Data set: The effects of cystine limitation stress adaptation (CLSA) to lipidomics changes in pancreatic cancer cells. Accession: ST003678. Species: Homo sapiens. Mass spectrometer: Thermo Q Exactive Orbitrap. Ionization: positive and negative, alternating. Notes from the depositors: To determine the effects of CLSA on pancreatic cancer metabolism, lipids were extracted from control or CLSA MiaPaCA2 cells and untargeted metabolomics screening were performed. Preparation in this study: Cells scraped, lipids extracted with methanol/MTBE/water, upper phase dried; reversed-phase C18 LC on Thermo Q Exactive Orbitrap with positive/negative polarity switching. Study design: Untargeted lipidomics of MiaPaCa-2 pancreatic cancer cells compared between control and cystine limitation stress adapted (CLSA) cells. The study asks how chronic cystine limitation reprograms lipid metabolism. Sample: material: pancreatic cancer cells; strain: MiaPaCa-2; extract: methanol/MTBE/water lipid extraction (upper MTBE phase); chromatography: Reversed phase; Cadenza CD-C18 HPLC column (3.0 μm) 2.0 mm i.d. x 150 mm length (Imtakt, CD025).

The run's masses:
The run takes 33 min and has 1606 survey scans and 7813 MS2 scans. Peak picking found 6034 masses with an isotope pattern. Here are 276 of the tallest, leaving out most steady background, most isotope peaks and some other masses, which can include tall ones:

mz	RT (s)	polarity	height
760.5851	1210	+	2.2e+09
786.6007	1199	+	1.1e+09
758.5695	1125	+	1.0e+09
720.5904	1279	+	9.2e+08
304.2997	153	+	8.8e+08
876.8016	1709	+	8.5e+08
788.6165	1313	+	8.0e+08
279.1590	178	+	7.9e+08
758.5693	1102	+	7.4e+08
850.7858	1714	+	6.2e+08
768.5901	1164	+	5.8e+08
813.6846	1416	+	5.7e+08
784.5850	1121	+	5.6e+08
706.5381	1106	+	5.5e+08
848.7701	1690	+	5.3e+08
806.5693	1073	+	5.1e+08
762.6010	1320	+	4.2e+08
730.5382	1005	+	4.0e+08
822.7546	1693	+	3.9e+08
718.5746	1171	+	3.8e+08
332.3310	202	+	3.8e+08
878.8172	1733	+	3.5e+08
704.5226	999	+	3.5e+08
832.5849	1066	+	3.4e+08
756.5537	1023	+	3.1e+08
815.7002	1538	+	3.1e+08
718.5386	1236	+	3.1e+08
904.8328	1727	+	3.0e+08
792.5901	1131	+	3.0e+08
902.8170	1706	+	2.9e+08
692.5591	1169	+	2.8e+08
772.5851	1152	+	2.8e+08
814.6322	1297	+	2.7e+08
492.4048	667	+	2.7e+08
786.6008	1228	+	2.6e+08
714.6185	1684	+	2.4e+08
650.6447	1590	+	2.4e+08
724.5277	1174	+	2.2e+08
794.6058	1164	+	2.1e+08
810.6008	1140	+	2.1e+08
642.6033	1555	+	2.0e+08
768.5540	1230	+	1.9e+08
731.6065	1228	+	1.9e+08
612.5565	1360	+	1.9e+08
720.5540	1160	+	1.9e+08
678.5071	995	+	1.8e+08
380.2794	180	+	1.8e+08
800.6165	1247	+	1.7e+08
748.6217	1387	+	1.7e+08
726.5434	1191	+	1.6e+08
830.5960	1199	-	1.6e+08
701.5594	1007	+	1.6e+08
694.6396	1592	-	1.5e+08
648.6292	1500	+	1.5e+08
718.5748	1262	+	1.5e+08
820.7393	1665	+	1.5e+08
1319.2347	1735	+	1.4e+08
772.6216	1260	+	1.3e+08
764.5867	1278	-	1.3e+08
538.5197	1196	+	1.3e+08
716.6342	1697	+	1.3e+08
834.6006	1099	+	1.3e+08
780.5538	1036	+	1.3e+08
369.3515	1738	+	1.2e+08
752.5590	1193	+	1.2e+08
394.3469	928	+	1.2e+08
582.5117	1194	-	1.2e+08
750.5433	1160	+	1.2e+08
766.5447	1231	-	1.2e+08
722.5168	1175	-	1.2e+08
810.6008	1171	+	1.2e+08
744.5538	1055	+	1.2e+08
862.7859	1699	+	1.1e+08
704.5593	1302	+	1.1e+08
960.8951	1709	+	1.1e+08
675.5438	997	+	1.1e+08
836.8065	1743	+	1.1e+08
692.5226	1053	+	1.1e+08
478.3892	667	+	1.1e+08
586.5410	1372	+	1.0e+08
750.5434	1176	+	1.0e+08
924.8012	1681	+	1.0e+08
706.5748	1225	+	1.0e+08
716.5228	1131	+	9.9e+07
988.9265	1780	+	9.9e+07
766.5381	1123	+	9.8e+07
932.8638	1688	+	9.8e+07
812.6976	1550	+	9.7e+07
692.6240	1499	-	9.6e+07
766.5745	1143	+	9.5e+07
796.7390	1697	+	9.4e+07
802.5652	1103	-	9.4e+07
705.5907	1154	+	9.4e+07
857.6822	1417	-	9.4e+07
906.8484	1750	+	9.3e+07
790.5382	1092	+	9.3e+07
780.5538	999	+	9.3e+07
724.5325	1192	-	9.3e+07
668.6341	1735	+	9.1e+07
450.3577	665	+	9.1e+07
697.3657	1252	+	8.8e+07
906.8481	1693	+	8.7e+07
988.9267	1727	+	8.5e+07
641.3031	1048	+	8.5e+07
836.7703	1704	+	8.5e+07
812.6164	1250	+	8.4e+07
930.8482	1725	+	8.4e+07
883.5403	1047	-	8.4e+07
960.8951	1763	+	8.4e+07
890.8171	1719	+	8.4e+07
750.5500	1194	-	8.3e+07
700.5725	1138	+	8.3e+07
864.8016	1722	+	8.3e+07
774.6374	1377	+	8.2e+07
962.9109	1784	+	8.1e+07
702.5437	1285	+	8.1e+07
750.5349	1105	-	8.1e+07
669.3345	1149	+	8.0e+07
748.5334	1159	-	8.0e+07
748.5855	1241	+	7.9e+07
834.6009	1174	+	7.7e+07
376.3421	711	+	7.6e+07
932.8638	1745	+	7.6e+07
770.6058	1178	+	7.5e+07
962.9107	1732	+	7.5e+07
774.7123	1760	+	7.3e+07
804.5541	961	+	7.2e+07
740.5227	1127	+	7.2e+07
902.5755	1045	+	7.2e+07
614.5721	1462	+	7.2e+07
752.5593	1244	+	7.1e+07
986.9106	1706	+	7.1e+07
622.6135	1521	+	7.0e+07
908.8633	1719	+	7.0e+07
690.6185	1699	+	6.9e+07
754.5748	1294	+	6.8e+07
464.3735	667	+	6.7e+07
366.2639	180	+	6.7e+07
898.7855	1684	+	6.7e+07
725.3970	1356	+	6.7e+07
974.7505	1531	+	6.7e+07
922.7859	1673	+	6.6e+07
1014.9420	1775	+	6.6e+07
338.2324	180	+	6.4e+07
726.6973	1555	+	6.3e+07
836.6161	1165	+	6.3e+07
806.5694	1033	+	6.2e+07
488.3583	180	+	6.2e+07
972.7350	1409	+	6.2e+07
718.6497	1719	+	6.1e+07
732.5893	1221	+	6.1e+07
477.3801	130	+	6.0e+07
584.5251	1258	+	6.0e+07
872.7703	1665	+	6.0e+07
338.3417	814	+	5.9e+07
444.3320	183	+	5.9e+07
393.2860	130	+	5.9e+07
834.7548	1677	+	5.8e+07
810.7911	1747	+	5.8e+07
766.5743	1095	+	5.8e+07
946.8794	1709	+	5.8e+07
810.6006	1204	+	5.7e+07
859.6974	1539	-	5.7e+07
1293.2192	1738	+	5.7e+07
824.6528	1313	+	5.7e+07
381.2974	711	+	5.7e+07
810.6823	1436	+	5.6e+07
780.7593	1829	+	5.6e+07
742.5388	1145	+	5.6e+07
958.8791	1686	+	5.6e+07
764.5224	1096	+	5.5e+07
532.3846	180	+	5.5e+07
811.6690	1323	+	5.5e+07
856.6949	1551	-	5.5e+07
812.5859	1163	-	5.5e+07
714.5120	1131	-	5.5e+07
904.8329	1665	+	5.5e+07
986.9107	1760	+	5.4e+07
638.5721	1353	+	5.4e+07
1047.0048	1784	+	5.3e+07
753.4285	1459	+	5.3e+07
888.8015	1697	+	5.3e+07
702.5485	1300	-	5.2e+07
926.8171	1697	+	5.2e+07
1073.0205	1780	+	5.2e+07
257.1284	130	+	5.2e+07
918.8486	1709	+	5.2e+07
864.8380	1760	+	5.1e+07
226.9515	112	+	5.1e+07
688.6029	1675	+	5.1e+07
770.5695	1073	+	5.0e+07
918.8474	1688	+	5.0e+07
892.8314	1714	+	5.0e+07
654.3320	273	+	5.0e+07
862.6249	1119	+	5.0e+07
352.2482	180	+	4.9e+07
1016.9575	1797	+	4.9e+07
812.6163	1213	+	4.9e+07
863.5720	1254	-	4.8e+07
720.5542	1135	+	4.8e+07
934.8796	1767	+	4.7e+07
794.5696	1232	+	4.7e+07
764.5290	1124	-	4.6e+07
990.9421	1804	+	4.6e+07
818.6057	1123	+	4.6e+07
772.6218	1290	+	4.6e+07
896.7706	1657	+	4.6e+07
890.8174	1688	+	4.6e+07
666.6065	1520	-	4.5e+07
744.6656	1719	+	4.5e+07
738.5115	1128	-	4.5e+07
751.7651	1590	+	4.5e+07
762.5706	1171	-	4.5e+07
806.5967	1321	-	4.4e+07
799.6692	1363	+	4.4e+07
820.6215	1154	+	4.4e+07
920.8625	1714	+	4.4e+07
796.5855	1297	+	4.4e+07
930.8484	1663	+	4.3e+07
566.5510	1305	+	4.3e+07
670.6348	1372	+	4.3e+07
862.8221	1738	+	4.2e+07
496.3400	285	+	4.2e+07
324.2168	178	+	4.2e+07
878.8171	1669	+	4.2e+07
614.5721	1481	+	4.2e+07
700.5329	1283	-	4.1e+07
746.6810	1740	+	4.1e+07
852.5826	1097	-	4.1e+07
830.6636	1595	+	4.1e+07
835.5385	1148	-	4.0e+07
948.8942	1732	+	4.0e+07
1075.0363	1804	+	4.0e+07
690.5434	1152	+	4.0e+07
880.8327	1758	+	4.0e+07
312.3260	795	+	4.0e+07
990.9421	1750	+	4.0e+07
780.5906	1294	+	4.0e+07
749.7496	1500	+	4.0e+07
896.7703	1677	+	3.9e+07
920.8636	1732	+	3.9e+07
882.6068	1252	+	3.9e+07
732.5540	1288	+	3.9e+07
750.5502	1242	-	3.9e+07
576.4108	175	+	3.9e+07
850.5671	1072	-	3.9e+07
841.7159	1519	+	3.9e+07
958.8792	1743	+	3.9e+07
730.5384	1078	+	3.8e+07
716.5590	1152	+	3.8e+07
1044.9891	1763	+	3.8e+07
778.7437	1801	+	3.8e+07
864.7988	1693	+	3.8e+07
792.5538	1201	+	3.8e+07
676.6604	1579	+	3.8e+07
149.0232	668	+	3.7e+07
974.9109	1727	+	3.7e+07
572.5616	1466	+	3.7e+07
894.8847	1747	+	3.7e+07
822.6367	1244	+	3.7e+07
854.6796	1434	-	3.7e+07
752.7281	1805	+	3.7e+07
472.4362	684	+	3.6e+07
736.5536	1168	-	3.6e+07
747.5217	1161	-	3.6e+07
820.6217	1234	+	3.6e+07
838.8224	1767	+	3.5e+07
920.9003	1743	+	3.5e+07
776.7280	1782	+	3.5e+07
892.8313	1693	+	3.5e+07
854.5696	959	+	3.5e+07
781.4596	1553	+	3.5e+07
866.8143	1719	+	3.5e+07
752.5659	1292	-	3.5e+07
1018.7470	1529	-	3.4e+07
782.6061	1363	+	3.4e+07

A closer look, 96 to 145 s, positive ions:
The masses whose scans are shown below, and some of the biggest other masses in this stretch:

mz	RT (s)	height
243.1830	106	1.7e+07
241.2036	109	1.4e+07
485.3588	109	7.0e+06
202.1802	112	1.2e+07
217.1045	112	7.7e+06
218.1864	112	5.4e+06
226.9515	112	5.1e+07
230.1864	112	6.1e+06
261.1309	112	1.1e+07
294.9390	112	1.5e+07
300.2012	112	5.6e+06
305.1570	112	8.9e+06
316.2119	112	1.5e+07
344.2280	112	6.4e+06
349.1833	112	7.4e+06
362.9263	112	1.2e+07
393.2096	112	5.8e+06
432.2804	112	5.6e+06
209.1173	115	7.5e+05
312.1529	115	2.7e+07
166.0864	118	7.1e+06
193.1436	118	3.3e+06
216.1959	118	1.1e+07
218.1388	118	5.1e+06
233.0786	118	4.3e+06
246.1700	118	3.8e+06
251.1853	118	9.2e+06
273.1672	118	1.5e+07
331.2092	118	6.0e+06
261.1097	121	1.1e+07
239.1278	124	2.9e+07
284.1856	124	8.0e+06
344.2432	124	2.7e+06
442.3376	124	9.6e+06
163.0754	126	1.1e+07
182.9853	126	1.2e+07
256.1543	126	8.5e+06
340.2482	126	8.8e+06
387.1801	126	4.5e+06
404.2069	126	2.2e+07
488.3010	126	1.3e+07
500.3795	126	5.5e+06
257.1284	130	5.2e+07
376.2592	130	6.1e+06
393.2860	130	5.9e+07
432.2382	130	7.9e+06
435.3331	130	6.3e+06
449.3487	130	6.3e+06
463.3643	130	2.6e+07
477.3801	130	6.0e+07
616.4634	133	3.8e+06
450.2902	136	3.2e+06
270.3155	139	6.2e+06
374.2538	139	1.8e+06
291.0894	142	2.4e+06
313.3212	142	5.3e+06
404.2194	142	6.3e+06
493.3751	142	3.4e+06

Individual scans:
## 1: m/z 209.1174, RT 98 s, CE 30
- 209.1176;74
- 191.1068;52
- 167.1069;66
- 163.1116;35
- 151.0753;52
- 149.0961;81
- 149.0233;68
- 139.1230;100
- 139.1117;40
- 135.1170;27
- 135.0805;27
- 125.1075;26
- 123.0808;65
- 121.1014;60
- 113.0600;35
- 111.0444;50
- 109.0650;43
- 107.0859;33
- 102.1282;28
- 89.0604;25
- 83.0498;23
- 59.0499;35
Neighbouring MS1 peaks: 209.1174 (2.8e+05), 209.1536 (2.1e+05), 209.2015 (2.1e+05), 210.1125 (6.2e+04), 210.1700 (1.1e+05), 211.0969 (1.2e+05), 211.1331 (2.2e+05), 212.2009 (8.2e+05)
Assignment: C12H17O3+; most likely C12H16O3 as [M+H]+. No structure assigned. Estimated probability 0.82. The spectrum may be mixed.
Peak assignments:
  209.1176 = precursor
  191.1068 = C12H15O2+ loss of H2O
  167.1069 = C10H15O2+ loss of C2H2O
  163.1116 = C11H15O+ loss of CH2O2
  151.0753 = C9H11O2+ loss of C3H6O
  149.0961 = C10H13O+ loss of C2H4O2
  139.1117 = C9H15O+ loss of C3H2O2
  135.1170 = C10H15+ loss of C2H2O3
  135.0805 = C9H11O+ loss of C3H6O2
  123.0808 = C8H11O+ loss of C4H6O2
  121.1014 = C9H13+ loss of C3H4O3
  113.0600 = C6H9O2+ loss of C6H8O
  111.0444 = C6H7O2+ loss of C6H10O
  109.0650 = C7H9O+
  107.0859 = C8H11+
  83.0498 = C5H7O+
  59.0499 = C3H7O+

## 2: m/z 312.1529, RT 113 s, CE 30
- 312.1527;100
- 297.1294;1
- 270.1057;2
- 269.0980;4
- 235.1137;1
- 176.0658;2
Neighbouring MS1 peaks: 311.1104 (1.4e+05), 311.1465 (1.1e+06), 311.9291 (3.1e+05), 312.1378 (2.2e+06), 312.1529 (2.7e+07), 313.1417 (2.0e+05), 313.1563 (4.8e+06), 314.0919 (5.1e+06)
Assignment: Composition C18H22N3S+; not identified further. Estimated probability 0.96.
Peak assignments:
  312.1527 = precursor
  297.1294 = C17H19N3S+•
  270.1057 = C15H16N3S+ loss of C3H6
  269.0980 = C15H15N3S+•
  235.1137 = C12H17N3S+•
  176.0658 = C11H12S+•

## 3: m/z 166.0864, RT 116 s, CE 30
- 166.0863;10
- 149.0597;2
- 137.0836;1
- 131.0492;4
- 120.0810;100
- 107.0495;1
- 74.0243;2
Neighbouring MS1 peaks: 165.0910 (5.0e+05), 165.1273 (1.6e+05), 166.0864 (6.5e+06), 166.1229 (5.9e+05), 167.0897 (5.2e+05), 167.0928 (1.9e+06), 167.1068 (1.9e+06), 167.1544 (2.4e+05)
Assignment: [M+H]+ of C9H11NO2: Phenylalanine, NC(Cc1ccccc1)C(=O)O. Estimated probability 0.93. Class: Carboxylic acids and derivatives.
Peak assignments:
  166.0863 = precursor
  120.0810 = C8H10N+ phenylalanine immonium
Possible structures for C9H11NO2 [M+H]+ (probability):
  Phenylalanine, NC(Cc1ccccc1)C(=O)O: 0.93
  something else: 0.07

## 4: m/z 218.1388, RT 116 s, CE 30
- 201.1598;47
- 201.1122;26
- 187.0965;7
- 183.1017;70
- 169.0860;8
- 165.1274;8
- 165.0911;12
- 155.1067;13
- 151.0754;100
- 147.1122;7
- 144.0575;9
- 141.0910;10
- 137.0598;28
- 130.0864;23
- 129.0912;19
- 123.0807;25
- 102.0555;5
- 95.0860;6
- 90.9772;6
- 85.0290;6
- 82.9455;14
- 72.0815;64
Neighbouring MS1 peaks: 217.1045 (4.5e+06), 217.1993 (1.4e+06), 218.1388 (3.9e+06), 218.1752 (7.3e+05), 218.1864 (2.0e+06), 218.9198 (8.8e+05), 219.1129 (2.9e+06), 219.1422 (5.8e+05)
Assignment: Composition C10H20NO4+; not identified further. Estimated probability 0.99.
Peak assignments:
  201.1122 = C10H17O4+ loss of NH3
  187.0965 = C9H15O4+ loss of CH5N
  183.1017 = C10H15O3+ loss of H2O + NH3
  169.0860 = C9H13O3+
  165.0911 = C10H13O2+ loss of 2 H2O + NH3
  155.1067 = C9H15O2+ loss of CH5NO2
  151.0754 = C9H11O2+
  141.0910 = C8H13O2+ loss of C2H7NO2
  137.0598 = C8H9O2+
  129.0912 = C7H13O2+ loss of C3H7NO2
  123.0807 = C8H11O+
  95.0860 = C7H11+
  85.0290 = C4H5O2+

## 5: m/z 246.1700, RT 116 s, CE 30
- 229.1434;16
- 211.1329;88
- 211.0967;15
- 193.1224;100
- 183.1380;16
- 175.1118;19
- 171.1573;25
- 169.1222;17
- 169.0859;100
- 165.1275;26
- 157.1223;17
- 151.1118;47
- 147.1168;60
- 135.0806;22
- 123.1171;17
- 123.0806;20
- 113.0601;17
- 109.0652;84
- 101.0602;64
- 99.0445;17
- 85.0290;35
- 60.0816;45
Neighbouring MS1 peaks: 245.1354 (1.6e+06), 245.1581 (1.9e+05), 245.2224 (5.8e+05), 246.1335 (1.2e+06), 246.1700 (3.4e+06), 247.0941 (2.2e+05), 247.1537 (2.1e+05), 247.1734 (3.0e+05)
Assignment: Composition C12H24NO4+; not identified further. Estimated probability 1.00.
Peak assignments:
  229.1434 = C12H21O4+ loss of NH3
  211.1329 = C12H19O3+ loss of H2O + NH3
  193.1224 = C12H17O2+ loss of 2 H2O + NH3
  183.1380 = C11H19O2+ loss of CH5NO2
  175.1118 = C12H15O+
  169.1222 = C10H17O2+ loss of C2H7NO2
  169.0859 = C9H13O3+
  165.1275 = C11H17O+
  157.1223 = C9H17O2+ loss of C3H7NO2
  151.1118 = C10H15O+
  147.1168 = C11H15+
  135.0806 = C9H11O+
  123.1171 = C9H15+
  123.0806 = C8H11O+
  113.0601 = C6H9O2+
  109.0652 = C7H9O+
  101.0602 = C5H9O2+
  99.0445 = C5H7O2+
  85.0290 = C4H5O2+

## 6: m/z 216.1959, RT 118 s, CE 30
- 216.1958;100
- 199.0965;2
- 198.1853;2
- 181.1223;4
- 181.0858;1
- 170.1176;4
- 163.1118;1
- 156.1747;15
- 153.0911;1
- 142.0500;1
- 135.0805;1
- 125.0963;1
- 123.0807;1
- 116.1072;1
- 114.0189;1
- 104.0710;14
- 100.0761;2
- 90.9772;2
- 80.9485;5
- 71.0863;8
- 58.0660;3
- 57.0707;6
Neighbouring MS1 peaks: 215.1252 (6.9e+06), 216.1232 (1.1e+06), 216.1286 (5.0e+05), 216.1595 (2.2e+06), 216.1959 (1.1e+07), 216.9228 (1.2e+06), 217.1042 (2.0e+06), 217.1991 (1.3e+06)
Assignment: C12H26NO2+; most likely C12H25NO2 as [M+H]+. No structure assigned. Estimated probability 0.92.
Peak assignments:
  216.1958 = precursor
  198.1853 = C12H24NO+ loss of H2O
  156.1747 = C10H22N+ loss of C2H4O2
  116.1072 = C6H14NO+
  104.0710 = C4H10NO2+
  100.0761 = C5H10NO+
  71.0863 = C5H11+
  58.0660 = C3H8N+
  57.0707 = C4H9+
Possible structures for C12H25NO2 [M+H]+ (probability):
  CCCCCC(CC)NC(CC)C(=O)O (in silico): 0.07
  2-(octan-2-ylamino)butanoic acid, CCCCCCC(C)NC(CC)C(=O)O: 0.06
  CCCCCC(CC)NC(C)(C)C(=O)O (in silico): 0.04
  methyl (2S)-2-(octan-2-ylamino)propanoate, CCCCCCC(C)NC(C)C(=O)OC: 0.03
  something else: 0.80

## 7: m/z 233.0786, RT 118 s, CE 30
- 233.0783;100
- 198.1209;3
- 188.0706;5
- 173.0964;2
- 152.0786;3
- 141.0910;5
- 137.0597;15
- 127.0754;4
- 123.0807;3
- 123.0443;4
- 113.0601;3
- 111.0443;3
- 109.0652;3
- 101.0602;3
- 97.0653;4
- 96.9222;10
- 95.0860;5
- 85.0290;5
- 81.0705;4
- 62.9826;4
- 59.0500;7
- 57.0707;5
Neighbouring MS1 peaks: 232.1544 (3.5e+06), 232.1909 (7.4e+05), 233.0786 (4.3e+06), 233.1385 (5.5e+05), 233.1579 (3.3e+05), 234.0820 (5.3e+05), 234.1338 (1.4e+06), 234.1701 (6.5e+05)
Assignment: C11H14NaO4+; most likely C11H14O4 as [M+Na]+. No structure assigned. Estimated probability 0.94.
Peak assignments:
  233.0783 = precursor
  141.0910 = C8H13O2+ loss of C3HNaO2
  137.0597 = C8H9O2+ loss of C3H5NaO2
  127.0754 = C7H11O2+
  123.0807 = C8H11O+
  123.0443 = C7H7O2+
  113.0601 = C6H9O2+
  111.0443 = C6H7O2+
  109.0652 = C7H9O+
  101.0602 = C5H9O2+
  97.0653 = C6H9O+
  95.0860 = C7H11+
  85.0290 = C4H5O2+
  81.0705 = C6H9+
  59.0500 = C3H7O+
  57.0707 = C4H9+

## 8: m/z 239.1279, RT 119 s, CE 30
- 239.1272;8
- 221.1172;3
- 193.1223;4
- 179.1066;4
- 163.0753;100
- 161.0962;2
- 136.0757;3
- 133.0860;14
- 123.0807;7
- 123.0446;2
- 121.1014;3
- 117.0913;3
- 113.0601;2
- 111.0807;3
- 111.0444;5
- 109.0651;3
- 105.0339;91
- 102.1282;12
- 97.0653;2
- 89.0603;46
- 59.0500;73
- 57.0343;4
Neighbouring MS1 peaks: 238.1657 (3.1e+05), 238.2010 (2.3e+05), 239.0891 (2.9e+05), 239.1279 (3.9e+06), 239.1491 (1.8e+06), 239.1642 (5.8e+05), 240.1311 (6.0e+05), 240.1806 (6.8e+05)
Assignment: C13H19O4+; most likely C13H18O4 as [M+H]+. No structure assigned. Estimated probability 0.97.
Peak assignments:
  239.1272 = precursor
  179.1066 = C11H15O2+ loss of C2H4O2
  163.0753 = C10H11O2+ loss of C3H8O2
  133.0860 = C6H13O3+
  123.0807 = C8H11O+
  111.0444 = C6H7O2+
  105.0339 = C7H5O+
  89.0603 = C4H9O2+
  59.0500 = C3H7O+
Possible structures for C13H18O4 [M+H]+ (probability):
  1-(2-hydroxypropoxy)propan-2-yl benzoate, CC(O)COCC(C)OC(=O)c1ccccc1: 0.10
  something else: 0.90

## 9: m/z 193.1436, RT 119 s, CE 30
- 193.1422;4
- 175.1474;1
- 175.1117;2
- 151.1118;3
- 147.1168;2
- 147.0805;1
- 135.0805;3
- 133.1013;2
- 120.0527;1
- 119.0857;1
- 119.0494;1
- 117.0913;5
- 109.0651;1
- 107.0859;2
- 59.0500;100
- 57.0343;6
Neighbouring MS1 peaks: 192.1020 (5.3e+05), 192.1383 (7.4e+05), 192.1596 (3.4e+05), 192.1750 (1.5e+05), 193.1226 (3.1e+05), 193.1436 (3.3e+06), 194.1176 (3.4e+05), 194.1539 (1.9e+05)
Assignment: C9H21O4+; most likely C9H20O4 as [M+H]+. No structure assigned. Estimated probability 0.95. Class: Organooxygen compounds.
Peak assignments:
  193.1422 = precursor
  117.0913 = C6H13O2+ loss of C3H8O2
  59.0500 = C3H7O+
  57.0343 = C3H5O+
Possible structures for C9H20O4 [M+H]+ (probability):
  2-[2-(2-hydroxypropoxy)propoxy]propan-1-ol, CC(O)COC(C)COC(C)CO: 0.33
  3-[3-(3-hydroxypropoxy)propoxy]propan-1-ol, OCCCOCCCOCCCO: 0.07
  something else: 0.60

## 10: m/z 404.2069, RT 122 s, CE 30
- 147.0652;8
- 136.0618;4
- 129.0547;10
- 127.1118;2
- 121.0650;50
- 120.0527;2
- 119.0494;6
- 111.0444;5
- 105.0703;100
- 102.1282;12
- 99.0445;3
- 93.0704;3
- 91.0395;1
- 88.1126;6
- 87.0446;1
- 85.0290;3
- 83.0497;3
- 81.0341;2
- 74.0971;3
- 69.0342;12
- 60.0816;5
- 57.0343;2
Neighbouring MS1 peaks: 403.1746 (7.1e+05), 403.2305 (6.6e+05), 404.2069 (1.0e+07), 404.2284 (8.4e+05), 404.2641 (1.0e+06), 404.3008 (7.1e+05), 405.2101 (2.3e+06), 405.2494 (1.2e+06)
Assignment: Composition C22H30NO6+; not identified further. Estimated probability 1.00.
Peak assignments:
  147.0652 = C6H11O4+
  129.0547 = C6H9O3+
  121.0650 = C8H9O+
  119.0494 = C8H7O+
  111.0444 = C6H7O2+
  105.0703 = C8H9+
  69.0342 = C4H5O+

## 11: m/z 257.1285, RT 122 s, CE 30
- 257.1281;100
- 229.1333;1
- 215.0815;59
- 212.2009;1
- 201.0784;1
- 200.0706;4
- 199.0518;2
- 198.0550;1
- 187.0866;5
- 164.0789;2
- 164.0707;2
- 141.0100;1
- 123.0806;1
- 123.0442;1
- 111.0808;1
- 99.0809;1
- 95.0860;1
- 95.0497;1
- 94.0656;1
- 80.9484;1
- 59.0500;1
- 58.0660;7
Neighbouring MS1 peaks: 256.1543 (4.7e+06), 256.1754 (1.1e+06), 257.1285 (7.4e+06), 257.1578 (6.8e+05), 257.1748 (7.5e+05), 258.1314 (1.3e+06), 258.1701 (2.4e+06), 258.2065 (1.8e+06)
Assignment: Composition C15H17N2O2+; not identified further. Estimated probability 0.98.
Peak assignments:
  257.1281 = precursor
  215.0815 = C12H11N2O2+ loss of C3H6
  200.0706 = C12H10NO2+ loss of C3H7N
  187.0866 = C11H11N2O+ loss of C4H6O
  58.0660 = C3H8N+

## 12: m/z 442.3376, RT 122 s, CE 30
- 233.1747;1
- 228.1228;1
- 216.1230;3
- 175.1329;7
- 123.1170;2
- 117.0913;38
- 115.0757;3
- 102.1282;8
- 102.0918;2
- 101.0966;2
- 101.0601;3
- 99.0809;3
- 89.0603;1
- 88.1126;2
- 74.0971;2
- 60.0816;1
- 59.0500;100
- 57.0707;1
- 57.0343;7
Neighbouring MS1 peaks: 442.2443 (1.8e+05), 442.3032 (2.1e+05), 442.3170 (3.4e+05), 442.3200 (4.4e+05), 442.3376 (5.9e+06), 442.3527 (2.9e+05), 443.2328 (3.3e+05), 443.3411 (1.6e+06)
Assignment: [M+NH4]+ of C21H44O8, probably PPG (7), CC(O)COC(C)COC(C)COC(C)COC(C)COC(C)COC(C)CO. Estimated probability 0.84. Class: Organooxygen compounds.
Peak assignments:
  175.1329 = C9H19O3+
  117.0913 = C6H13O2+
  59.0500 = C3H7O+
  57.0343 = C3H5O+
Possible structures for C21H44O8 [M+NH4]+ (probability):
  PPG (7), CC(O)COC(C)COC(C)COC(C)COC(C)COC(C)COC(C)CO: 0.84
  CC(O)COCC(C)OCC(C)OCC(C)OCC(C)OCC(C)OCC(C)O: 0.03
  something else: 0.13

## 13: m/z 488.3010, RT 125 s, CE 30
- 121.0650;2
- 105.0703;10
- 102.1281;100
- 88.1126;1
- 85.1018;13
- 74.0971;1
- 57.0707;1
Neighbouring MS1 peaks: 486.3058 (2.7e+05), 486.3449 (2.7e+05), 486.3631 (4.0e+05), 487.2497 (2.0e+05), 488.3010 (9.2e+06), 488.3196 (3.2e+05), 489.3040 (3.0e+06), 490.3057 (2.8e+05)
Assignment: Formula only (level 4): ion C28H42NO6+; adduct uncertain.
Peak assignments:
  105.0703 = C8H9+
  102.1281 = C6H16N+
  85.1018 = C6H13+

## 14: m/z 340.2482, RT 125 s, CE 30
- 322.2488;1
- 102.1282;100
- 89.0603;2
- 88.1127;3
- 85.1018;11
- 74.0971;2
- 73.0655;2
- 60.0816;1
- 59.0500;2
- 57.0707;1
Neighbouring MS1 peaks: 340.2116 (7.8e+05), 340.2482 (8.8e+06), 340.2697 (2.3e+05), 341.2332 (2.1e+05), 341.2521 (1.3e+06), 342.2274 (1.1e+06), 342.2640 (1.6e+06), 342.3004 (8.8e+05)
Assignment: Composition C19H34NO4+; not identified further. Estimated probability 0.93.
Peak assignments:
  85.1018 = C6H13+

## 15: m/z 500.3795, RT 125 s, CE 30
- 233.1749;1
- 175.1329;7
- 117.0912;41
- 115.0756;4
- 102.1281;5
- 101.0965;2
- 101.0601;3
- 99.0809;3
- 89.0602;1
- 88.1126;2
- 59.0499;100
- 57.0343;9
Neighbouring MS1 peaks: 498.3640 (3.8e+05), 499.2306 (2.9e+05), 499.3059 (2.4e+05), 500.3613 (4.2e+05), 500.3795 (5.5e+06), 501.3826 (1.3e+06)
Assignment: [M+NH4]+ of C24H50O9, probably PPG (8), CC(O)COC(C)COC(C)COC(C)COC(C)COC(C)COC(C)COC(C)CO. Estimated probability 0.72. Class: Organooxygen compounds.
Peak assignments:
  175.1329 = C9H19O3+
  117.0912 = C6H13O2+
  115.0756 = C6H11O2+
  59.0499 = C3H7O+
  57.0343 = C3H5O+
Possible structures for C24H50O9 [M+NH4]+ (probability):
  PPG (8), CC(O)COC(C)COC(C)COC(C)COC(C)COC(C)COC(C)COC(C)CO: 0.72
  CC(O)COC(C)COC(C)COC(C)COCC(C)OCC(C)OCC(C)OCC(C)O: 0.06
  something else: 0.22

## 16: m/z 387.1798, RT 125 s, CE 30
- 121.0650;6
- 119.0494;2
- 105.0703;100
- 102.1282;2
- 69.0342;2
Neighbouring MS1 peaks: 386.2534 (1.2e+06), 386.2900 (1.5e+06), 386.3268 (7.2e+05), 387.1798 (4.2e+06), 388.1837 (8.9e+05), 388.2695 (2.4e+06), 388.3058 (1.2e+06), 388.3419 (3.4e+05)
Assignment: [M+H]+ of C22H26O6; best candidate, uncertain: Cc1ccc(C2OC3COC(c4ccc(C)cc4)OC3C(C(O)CO)O2)cc1. Estimated probability 0.66.
Peak assignments:
  121.0650 = C8H9O+
  105.0703 = C8H9+
Possible structures for C22H26O6 [M+H]+ (probability):
  Cc1ccc(C2OC3COC(c4ccc(C)cc4)OC3C(C(O)CO)O2)cc1: 0.66
  Cc1ccccc1C1OC2COC(c3ccccc3C)OC2C(C(O)CO)O1: 0.03
  something else: 0.31

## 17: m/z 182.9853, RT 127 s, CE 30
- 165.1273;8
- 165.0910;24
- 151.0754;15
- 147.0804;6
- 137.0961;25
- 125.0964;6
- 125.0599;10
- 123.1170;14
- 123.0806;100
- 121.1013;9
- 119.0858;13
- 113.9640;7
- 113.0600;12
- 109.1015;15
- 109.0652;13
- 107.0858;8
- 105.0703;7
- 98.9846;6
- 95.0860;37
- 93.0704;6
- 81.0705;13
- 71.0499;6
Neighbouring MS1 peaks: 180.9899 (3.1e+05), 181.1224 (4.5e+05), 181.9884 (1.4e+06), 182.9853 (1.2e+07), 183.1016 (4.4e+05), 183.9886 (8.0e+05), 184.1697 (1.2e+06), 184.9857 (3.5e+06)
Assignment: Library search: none. Formula: undetermined.

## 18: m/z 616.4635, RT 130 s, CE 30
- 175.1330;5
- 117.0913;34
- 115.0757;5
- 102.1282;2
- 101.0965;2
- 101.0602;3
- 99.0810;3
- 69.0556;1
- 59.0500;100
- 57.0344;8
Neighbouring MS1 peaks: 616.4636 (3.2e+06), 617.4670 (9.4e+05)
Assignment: [M+NH4]+ of C30H62O11, probably PPG (10), CC(O)COC(C)COC(C)COC(C)COC(C)COC(C)COC(C)COC(C)COC(C)COC(C)CO. Estimated probability 0.81. Class: Organooxygen compounds.
Peak assignments:
  175.1330 = C9H19O3+
  117.0913 = C6H13O2+
  115.0757 = C6H11O2+
  59.0500 = C3H7O+
  57.0344 = C3H5O+
Possible structures for C30H62O11 [M+NH4]+ (probability):
  PPG (10), CC(O)COC(C)COC(C)COC(C)COC(C)COC(C)COC(C)COC(C)COC(C)COC(C)CO: 0.81
  CC(O)COC(C)COC(C)COC(C)COC(C)COCC(C)OCC(C)OCC(C)OCC(C)OCC(C)O: 0.06
  something else: 0.13

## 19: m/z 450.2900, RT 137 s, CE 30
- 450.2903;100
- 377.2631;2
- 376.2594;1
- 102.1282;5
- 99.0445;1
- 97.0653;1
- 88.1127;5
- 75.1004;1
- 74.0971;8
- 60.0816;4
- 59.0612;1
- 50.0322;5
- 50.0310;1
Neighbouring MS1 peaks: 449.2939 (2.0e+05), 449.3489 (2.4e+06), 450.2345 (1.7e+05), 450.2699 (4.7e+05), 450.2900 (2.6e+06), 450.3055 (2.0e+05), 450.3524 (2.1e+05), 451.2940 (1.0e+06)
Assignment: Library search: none. Formula: undetermined. Small ions: 102.1282 C6H16N+, 99.0445 C5H7O2+, 97.0653 C6H9O+, 88.1127 C5H14N+, 74.0971 C4H12N+.

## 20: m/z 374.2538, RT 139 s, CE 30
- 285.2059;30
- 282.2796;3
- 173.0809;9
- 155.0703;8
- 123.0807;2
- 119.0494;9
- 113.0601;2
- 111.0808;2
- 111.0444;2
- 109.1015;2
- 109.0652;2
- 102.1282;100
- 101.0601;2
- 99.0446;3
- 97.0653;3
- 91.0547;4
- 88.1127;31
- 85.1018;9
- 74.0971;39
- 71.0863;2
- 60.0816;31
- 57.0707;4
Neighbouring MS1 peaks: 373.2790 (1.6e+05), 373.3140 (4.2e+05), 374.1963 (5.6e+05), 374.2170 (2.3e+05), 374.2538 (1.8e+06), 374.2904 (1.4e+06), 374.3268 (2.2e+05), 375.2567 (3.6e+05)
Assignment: Ion formula probably C19H36NO6+. Estimated probability 0.62. The spectrum may be mixed.
Peak assignments:
  285.2059 = C16H29O4+ loss of C3H7NO2
  173.0809 = C8H13O4+
  155.0703 = C8H11O3+
  119.0494 = C8H7O+
  102.1282 = C6H16N+
  91.0547 = C7H7+
  88.1127 = C5H14N+
  85.1018 = C6H13+
  74.0971 = C4H12N+
  60.0816 = C3H10N+
  57.0707 = C4H9+

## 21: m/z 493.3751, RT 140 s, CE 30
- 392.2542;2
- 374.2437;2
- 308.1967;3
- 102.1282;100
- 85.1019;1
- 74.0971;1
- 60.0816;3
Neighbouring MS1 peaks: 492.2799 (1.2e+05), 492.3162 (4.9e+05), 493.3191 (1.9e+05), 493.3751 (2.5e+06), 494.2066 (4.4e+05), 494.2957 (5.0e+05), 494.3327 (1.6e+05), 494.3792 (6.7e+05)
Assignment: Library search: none. Tentative formulas, best first: C27H49N4O4+, score 0.73. If right, neutral C27H48N4O4, [M+H]+. Small ions: 102.1282 C6H16N+.

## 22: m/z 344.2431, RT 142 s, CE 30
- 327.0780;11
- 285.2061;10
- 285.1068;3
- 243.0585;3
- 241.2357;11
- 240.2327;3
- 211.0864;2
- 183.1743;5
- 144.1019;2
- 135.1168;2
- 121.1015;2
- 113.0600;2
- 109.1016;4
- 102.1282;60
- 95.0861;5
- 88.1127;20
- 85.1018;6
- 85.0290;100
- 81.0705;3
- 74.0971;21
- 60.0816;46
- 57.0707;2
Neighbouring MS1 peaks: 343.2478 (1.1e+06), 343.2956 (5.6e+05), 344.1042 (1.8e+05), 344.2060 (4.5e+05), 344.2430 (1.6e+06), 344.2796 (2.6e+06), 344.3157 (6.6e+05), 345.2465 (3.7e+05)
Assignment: A weak lead: CAR 11:1;O, C18H33NO5, [M+H]+. Estimated probability 0.83. The spectrum may be mixed.
Peak assignments:
  285.2061 = C16H29O4+ loss of C2H5NO
  183.1743 = C12H23O+
  102.1282 = C6H16N+
  95.0861 = C7H11+
  88.1127 = C5H14N+
  85.1018 = C6H13+
  85.0290 = C4H5O2+
  74.0971 = C4H12N+
  60.0816 = C3H10N+

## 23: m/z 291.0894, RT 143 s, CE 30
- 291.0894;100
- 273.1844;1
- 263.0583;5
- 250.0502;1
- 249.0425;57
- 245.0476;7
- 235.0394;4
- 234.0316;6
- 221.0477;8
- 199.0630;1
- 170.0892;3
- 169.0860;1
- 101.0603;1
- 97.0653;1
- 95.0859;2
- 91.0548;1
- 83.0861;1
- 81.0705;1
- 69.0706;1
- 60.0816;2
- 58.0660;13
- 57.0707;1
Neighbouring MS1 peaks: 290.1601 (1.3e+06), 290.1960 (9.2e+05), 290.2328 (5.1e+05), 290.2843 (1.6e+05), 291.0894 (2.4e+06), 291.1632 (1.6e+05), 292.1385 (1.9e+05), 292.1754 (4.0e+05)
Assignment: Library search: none. Tentative formulas, best first: C15H16ClN2O2+, score 0.48. Precursor loses C3H6 to 249.0425, C2H6O to 245.0476.

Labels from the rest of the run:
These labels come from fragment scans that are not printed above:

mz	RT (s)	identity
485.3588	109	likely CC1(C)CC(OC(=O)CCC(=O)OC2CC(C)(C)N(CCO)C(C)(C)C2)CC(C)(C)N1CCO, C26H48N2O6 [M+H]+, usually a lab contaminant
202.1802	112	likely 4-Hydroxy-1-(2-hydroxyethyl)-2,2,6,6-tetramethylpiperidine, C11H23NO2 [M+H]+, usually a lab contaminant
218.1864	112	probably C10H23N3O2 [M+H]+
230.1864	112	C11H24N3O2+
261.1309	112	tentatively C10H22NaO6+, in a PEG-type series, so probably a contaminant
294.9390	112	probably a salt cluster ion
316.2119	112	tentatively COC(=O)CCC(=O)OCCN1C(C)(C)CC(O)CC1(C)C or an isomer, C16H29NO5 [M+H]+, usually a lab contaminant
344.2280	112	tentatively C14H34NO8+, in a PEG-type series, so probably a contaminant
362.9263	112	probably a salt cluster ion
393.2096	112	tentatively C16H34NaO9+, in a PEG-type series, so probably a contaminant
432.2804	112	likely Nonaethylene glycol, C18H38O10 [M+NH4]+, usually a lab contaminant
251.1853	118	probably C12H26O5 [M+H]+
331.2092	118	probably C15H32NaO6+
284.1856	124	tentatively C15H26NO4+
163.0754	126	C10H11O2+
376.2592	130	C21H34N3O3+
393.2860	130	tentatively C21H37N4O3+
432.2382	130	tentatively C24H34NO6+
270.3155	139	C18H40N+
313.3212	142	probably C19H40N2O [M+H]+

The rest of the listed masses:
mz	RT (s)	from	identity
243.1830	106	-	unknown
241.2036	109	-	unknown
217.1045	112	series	probably a PEG-type polymer or detergent, one of a series with steps of C2H4O
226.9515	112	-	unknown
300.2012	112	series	probably a PEG-type polymer or detergent, one of a series with steps of C2H4O
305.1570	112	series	probably a PEG-type polymer or detergent, one of a series with steps of C2H4O
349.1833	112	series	probably a PEG-type polymer or detergent, one of a series with steps of C2H4O
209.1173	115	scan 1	probably C12H16O3 [M+H]+ (the spectrum may be mixed)
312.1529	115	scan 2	C18H22N3S+
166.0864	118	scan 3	Phenylalanine, C9H11NO2 [M+H]+
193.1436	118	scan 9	probably C9H20O4 [M+H]+
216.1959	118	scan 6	probably C12H25NO2 [M+H]+
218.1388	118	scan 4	C10H20NO4+
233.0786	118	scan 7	probably C11H14O4 [M+Na]+
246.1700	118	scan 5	C12H24NO4+
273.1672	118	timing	probably [M+Na]+ of the molecule that gives 251.1853 (C12H26O5)
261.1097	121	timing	probably [M+Na]+ of the molecule that gives 239.1278 (C13H18O4)
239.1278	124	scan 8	probably C13H18O4 [M+H]+
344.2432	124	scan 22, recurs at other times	tentatively CAR 11:1;O, C18H33NO5 [M+H]+ (the spectrum may be mixed) (perhaps background, or a peak's tail)
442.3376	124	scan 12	likely PPG (7), C21H44O8 [M+NH4]+, usually a lab contaminant
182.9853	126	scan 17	unknown
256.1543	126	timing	probably [M+NH4]+ of the molecule that gives 239.1278 (C13H18O4)
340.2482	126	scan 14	C19H34NO4+
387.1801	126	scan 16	tentatively Cc1ccc(C2OC3COC(c4ccc(C)cc4)OC3C(C(O)CO)O2)cc1, C22H26O6 [M+H]+
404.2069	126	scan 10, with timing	probably [M+NH4]+ of the molecule that gives 387.1801 (C22H26O6)
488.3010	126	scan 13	C28H42NO6+
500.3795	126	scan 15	likely PPG (8), C24H50O9 [M+NH4]+, usually a lab contaminant
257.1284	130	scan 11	C15H17N2O2+
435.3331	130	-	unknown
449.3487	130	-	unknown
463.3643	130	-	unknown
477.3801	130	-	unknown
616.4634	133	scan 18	likely PPG (10), C30H62O11 [M+NH4]+, usually a lab contaminant
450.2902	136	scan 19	unknown
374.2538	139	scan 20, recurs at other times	tentatively C19H36NO6+ (the spectrum may be mixed) (perhaps background, or a peak's tail)
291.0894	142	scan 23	unknown
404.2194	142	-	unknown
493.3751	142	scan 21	unknown

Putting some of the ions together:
- At 118 s, 2 masses probably come from one molecule, C12H26O5: 251.1853 [M+H]+ and 273.1672 [M+Na]+.
- At 124 s, 3 masses probably come from one molecule, C13H18O4: 239.1278 [M+H]+, 261.1097 [M+Na]+ and 256.1543 [M+NH4]+.
- At 126 s, 2 masses probably come from one molecule, tentatively Cc1ccc(C2OC3COC(c4ccc(C)cc4)OC3C(C(O)CO)O2)cc1 (C22H26O6): 387.1801 [M+H]+ and 404.2069 [M+NH4]+.